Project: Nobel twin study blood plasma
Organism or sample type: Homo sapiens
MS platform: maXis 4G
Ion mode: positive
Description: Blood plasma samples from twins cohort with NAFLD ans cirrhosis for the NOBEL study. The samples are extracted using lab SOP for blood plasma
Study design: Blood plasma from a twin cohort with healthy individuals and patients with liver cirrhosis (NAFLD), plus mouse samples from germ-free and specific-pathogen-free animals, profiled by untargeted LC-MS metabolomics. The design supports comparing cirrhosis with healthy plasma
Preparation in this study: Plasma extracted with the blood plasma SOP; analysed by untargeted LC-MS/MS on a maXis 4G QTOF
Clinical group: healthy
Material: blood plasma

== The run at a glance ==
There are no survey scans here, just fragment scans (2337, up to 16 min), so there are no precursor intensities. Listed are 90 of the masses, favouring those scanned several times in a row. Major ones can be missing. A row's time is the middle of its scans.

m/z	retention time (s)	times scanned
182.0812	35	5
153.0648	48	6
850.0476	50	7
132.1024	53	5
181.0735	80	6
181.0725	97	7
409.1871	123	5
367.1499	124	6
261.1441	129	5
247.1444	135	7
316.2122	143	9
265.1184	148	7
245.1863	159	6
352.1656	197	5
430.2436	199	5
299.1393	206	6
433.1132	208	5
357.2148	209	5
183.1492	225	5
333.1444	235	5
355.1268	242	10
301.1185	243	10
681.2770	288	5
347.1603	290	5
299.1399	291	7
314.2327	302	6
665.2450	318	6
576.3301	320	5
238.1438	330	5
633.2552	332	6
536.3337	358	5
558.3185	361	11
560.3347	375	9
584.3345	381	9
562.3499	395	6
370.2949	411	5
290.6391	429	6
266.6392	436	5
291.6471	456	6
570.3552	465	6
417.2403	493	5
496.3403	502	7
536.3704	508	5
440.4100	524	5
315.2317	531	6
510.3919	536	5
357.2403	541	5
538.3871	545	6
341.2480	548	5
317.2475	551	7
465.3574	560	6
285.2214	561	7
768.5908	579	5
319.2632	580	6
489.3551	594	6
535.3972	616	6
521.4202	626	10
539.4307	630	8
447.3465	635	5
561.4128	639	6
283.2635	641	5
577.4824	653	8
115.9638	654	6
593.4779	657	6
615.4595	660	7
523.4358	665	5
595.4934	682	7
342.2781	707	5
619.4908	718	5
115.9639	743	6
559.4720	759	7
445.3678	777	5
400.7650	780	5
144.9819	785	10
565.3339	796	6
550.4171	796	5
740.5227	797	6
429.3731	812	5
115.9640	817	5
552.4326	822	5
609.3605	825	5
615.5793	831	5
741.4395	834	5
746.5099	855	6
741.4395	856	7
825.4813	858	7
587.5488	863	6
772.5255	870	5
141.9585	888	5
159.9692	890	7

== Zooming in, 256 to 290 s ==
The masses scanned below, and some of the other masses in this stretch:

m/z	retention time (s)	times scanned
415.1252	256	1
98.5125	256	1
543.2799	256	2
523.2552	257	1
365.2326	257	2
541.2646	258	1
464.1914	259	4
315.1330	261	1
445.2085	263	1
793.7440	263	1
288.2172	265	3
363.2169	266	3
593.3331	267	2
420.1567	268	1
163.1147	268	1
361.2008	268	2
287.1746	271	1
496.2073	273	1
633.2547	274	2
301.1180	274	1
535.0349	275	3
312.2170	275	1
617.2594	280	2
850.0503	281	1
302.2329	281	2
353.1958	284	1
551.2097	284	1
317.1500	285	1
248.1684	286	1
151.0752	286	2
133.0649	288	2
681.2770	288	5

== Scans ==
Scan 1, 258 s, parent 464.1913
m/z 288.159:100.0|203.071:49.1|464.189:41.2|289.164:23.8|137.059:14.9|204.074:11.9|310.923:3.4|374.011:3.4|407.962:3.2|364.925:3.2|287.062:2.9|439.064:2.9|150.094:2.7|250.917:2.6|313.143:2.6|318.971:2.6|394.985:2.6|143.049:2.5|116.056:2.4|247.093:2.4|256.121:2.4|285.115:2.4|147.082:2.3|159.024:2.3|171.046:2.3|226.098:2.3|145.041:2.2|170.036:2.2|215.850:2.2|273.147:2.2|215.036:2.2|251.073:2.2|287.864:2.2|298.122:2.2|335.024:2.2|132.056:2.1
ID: C23H30NO9+; most likely C23H29NO9 as [M+H]+. No structure assigned. Likely class: Organooxygen compounds.
Structure candidates for C23H29NO9 [M+H]+, most likely first: COc1cc(C=CC=CC(=O)N2CCCCC2)ccc1OC1OC(C(=O)O)C(O)C(O)C1O (in silico) 0.20; none of these 0.80
Peaks: 464.189: precursor; 288.159: C17H22NO3+; 203.071: C12H11O3+; 137.059: C8H9O2+

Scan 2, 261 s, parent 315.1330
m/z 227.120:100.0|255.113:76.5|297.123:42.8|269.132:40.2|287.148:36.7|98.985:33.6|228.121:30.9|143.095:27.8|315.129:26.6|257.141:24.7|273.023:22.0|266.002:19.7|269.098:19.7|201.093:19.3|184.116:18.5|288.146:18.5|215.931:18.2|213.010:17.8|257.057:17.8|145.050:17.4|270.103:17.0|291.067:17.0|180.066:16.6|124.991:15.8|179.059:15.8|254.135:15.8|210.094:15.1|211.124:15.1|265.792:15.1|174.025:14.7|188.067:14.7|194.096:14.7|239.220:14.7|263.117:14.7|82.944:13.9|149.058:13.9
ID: Composition C17H19N2O4+; not identified further. This scan alone may not settle the call.

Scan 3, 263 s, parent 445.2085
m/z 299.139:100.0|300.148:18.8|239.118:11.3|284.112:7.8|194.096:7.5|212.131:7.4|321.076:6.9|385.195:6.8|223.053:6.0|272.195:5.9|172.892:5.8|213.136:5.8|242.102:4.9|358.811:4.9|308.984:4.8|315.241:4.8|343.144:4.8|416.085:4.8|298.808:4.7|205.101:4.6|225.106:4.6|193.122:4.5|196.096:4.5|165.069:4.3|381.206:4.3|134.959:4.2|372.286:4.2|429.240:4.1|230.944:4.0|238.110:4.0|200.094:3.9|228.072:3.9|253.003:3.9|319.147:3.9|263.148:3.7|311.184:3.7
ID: Ion formula probably C22H29N4O6+. This scan alone may not settle the call.
Structure candidates for C22H28N4O6 [M+H]+, most likely first: NC(=O)CCC(NC(=O)CCCCCN1C(=O)C2Cc3ccccc3CN2C1=O)C(=O)O 0.27; C=CC(=O)N1CCN(C(Cc2ccccc2)C(=O)NC(CCC(N)=O)C(=O)O)C(=O)C1C 0.05; C=CC(=O)N1CCC(C(=O)NC(Cc2ccccc2)C(=O)NC(CCC(N)=O)C(=O)O)C1 0.03; none of these 0.65
Peaks: 300.148: C17H20N2O3+•; 299.139: C17H19N2O3+; 284.112: C13H18NO6+; 242.102: C11H16NO5+; 239.118: C15H15N2O+; 205.101: C16H13+; 196.096: C10H14NO3+; 194.096: C14H12N+; 193.122: C12H17O2+; 165.069: C13H9+

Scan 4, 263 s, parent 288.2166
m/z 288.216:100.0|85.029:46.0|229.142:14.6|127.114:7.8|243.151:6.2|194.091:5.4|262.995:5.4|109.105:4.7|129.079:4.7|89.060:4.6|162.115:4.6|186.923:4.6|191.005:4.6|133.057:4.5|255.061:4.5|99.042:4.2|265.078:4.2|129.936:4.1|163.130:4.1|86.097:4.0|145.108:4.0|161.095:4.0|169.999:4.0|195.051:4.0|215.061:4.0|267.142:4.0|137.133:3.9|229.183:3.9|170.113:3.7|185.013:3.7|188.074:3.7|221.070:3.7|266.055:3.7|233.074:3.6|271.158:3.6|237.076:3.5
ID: Composition C15H30NO4+; not identified further.

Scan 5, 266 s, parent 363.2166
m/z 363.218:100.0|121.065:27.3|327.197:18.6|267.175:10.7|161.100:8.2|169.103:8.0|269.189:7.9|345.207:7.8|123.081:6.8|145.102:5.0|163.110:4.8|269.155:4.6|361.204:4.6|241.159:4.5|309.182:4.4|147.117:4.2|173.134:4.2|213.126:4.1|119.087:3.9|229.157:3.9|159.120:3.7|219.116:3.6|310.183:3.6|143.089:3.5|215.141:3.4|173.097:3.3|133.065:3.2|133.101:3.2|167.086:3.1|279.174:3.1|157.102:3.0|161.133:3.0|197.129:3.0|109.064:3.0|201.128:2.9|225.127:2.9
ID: [M+H]+ of C21H30O5; a weak lead is Hydrocortisone, CC12CCC(=O)C=C1CCC1C2C(O)CC2(C)C1CCC2(O)C(=O)CO or something close to it. Likely class: Steroids and steroid derivatives.
Structure candidates for C21H30O5 [M+H]+, most likely first: Hydrocortisone, CC12CCC(=O)C=C1CCC1C2C(O)CC2(C)C1CCC2(O)C(=O)CO 0.36; 18-hydroxycorticosterone, CC12CCC(=O)C=C1CCC1C2C(O)CC2(CO)C(C(=O)CO)CCC12 0.17; CC12CCC(=O)C=C1CCC1C3CCC(O)(C(=O)CO)C3(C)CCC12O 0.05; CC(=O)C1(O)CC(O)C2C3C(O)CC4=CC(=O)CCC4(C)C3CCC21C 0.05; CC(=O)C1C(O)C(O)C2C3CCC4=CC(=O)CCC4(C)C3C(O)CC12C 0.05; none of these 0.32
Peaks: 363.218: precursor; 345.207: C21H29O4+ (H2O lost); 327.197: C21H27O3+ (2 H2O lost); 279.174: C20H23O+; 269.189: C19H25O+ (C2H6O4 lost); 267.175: C19H23O+; 241.159: C17H21O+; 201.128: C14H17O+; 173.097: C12H13O+; 167.086: C13H11+; 161.133: C12H17+; 157.102: C12H13+; 147.117: C11H15+; 133.101: C10H13+; 133.065: C9H9O+; 121.065: C8H9O+; 109.064: C7H9O+

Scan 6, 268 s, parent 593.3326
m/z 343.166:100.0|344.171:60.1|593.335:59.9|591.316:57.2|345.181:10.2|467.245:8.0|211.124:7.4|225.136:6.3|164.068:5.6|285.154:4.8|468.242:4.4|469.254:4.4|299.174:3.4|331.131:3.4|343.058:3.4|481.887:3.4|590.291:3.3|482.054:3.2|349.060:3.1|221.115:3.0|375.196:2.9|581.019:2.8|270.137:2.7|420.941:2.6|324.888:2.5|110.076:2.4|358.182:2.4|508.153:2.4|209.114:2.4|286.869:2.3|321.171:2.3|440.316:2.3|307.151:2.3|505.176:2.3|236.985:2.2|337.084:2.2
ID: Composition C33H45N4O6+; not identified further. This scan alone may not settle the call.

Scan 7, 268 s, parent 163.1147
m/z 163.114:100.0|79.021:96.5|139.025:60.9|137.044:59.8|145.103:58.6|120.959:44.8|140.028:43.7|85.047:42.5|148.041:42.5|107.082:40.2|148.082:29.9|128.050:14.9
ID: Losses from the precursor: H2O to 145.103. Formula: undetermined. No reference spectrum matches.

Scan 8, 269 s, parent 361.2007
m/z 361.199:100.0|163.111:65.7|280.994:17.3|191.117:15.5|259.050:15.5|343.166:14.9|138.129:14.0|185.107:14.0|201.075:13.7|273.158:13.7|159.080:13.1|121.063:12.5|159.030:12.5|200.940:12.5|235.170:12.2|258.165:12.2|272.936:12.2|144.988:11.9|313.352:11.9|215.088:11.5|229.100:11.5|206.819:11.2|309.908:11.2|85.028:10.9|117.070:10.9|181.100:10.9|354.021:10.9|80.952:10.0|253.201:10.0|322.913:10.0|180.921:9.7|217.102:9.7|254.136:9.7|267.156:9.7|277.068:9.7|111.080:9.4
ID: Fragments with one fitting formula: 117.070 C9H9+, 85.028 C4H5O2+. Formula: undetermined. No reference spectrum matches.

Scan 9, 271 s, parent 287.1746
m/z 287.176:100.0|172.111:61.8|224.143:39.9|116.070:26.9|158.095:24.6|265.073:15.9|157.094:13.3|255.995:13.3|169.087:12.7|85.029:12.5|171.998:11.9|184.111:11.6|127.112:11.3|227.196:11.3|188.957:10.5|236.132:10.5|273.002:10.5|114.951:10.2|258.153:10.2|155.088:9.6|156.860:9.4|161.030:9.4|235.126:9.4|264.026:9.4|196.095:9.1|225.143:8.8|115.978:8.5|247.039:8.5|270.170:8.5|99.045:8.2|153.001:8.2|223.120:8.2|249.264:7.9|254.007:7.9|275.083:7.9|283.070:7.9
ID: Ion formula probably C17H23N2O2+. This scan alone may not settle the call.

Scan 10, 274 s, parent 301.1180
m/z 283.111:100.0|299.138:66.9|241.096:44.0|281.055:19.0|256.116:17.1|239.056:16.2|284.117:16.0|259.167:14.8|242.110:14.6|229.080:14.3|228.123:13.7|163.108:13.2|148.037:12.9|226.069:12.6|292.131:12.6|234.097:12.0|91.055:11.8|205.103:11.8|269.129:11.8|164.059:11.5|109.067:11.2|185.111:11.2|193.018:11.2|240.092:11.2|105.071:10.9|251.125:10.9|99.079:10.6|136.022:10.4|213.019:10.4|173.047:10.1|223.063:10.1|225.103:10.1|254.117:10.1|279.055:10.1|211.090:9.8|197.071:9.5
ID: Ion formula probably C16H17N2O4+.

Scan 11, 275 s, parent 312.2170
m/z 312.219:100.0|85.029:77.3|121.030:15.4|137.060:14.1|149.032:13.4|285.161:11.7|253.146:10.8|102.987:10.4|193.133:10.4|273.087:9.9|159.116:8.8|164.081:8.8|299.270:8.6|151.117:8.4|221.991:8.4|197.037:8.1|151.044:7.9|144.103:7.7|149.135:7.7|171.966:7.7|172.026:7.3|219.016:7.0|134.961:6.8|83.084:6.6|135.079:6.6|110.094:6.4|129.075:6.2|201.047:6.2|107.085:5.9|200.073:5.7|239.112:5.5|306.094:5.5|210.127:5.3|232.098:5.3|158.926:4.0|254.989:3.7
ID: Fragments with one fitting formula: 137.060 C8H9O2+, 107.085 C8H11+, 85.029 C4H5O2+. Formula: undetermined. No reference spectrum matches.

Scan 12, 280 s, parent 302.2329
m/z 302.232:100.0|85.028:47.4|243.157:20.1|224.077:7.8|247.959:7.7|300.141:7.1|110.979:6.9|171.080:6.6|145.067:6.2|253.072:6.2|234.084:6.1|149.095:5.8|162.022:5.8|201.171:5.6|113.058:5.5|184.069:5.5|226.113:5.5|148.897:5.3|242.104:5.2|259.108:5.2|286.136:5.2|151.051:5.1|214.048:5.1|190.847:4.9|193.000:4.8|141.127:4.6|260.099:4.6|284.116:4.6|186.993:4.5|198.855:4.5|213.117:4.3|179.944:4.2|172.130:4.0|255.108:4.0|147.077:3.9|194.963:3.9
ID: Ion formula probably C16H32NO4+.

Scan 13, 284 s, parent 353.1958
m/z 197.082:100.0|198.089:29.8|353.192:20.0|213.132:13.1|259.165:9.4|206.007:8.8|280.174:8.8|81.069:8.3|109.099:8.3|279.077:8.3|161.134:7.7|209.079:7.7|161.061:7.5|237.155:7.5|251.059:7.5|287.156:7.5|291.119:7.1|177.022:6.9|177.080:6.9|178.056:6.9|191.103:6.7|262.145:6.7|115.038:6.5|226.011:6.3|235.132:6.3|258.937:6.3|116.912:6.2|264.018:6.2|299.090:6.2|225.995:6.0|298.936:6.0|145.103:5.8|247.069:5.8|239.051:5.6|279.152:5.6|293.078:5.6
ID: Ion formula probably C19H29O6+. This scan alone may not settle the call.

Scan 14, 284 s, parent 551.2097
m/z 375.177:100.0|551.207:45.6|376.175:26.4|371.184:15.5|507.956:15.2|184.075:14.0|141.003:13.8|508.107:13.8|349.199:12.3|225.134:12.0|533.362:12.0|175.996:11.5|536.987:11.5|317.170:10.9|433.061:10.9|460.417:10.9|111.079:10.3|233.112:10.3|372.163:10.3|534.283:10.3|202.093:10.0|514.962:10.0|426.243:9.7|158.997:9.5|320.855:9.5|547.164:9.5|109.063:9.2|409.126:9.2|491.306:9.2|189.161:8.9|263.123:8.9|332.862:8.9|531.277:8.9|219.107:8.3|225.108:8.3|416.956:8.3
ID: Ion formula probably C25H36NaO12+.
Peaks: 551.207: precursor; 375.177: C19H28NaO6+; 371.184: C20H28NaO5+; 349.199: C18H30NaO5+; 225.134: C9H21O6+; 175.996: C5H4O7+•; 111.079: C5H12NaO+; 109.063: C5H10NaO+

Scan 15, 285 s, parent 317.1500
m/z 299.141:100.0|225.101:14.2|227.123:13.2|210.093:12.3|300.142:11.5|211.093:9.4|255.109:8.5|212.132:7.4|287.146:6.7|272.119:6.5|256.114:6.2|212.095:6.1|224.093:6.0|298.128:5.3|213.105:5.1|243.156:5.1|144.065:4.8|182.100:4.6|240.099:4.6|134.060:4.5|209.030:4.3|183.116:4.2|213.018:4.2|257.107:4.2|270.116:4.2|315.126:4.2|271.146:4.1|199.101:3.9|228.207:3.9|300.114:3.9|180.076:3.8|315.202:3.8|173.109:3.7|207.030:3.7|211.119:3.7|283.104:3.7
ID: Ion formula probably C17H21N2O4+.

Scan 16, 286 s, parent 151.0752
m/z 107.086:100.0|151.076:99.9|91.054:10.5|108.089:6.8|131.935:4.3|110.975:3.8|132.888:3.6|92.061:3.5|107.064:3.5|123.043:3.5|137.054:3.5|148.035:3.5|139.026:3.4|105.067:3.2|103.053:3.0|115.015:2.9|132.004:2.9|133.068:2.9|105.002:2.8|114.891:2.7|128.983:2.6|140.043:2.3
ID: C9H11O2+; most likely C9H10O2 as [M+H]+. No structure assigned. Likely class: Benzene and substituted derivatives. This scan alone may not settle the call.
Structure candidates for C9H10O2 [M+H]+, most likely first: 3,4-Dimethylbenzoic acid, Cc1ccc(C(=O)O)cc1C 0.09; 3,5-dimethylbenzoic acid, Cc1cc(C)cc(C(=O)O)c1 0.06; none of these 0.85
Peaks: 151.076: precursor; 107.086: C8H11+ (CO2 lost); 91.054: C7H7+ (C2H4O2 lost)

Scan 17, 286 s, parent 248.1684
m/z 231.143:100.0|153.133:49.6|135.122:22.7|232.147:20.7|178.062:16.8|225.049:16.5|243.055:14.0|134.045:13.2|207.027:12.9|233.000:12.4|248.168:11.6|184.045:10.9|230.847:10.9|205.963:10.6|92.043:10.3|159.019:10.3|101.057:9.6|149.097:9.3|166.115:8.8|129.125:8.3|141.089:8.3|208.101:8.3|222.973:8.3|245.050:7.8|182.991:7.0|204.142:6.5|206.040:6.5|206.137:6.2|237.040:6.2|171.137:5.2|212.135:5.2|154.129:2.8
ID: Ion formula probably C12H26NO2S+. This scan alone may not settle the call. Much of the strong signal is not assigned to this ion.

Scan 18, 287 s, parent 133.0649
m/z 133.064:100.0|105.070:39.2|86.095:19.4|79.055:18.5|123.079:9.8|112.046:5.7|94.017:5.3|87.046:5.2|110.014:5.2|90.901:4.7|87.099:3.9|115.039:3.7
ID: Losses from the precursor: CO to 105.070. Fragments with one fitting formula: 105.070 C8H9+, 79.055 C6H7+. Formula: undetermined. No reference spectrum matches.

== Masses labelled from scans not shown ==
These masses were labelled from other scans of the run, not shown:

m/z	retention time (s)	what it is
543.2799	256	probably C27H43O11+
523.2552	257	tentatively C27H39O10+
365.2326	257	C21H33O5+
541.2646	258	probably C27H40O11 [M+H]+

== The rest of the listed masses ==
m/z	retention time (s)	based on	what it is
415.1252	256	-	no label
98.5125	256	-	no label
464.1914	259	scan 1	probably C23H29NO9 [M+H]+
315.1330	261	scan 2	probably C17H19N2O4+
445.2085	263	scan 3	tentatively C22H29N4O6+
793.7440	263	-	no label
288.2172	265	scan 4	probably C15H30NO4+
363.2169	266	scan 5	tentatively Hydrocortisone or an isomer, C21H30O5 [M+H]+
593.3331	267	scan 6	probably C33H45N4O6+
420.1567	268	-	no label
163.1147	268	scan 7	no label
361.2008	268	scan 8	no label
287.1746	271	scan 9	tentatively C17H23N2O2+
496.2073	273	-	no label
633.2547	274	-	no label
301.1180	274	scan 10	tentatively C16H17N2O4+
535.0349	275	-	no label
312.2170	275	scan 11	no label
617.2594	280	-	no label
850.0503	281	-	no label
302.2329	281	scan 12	tentatively C16H32NO4+
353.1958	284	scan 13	tentatively C19H29O6+
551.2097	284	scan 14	tentatively C25H36NaO12+
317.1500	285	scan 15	tentatively C17H21N2O4+
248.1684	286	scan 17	tentatively C12H26NO2S+ (the spectrum may be mixed)
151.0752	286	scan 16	probably C9H10O2 [M+H]+
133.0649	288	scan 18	no label
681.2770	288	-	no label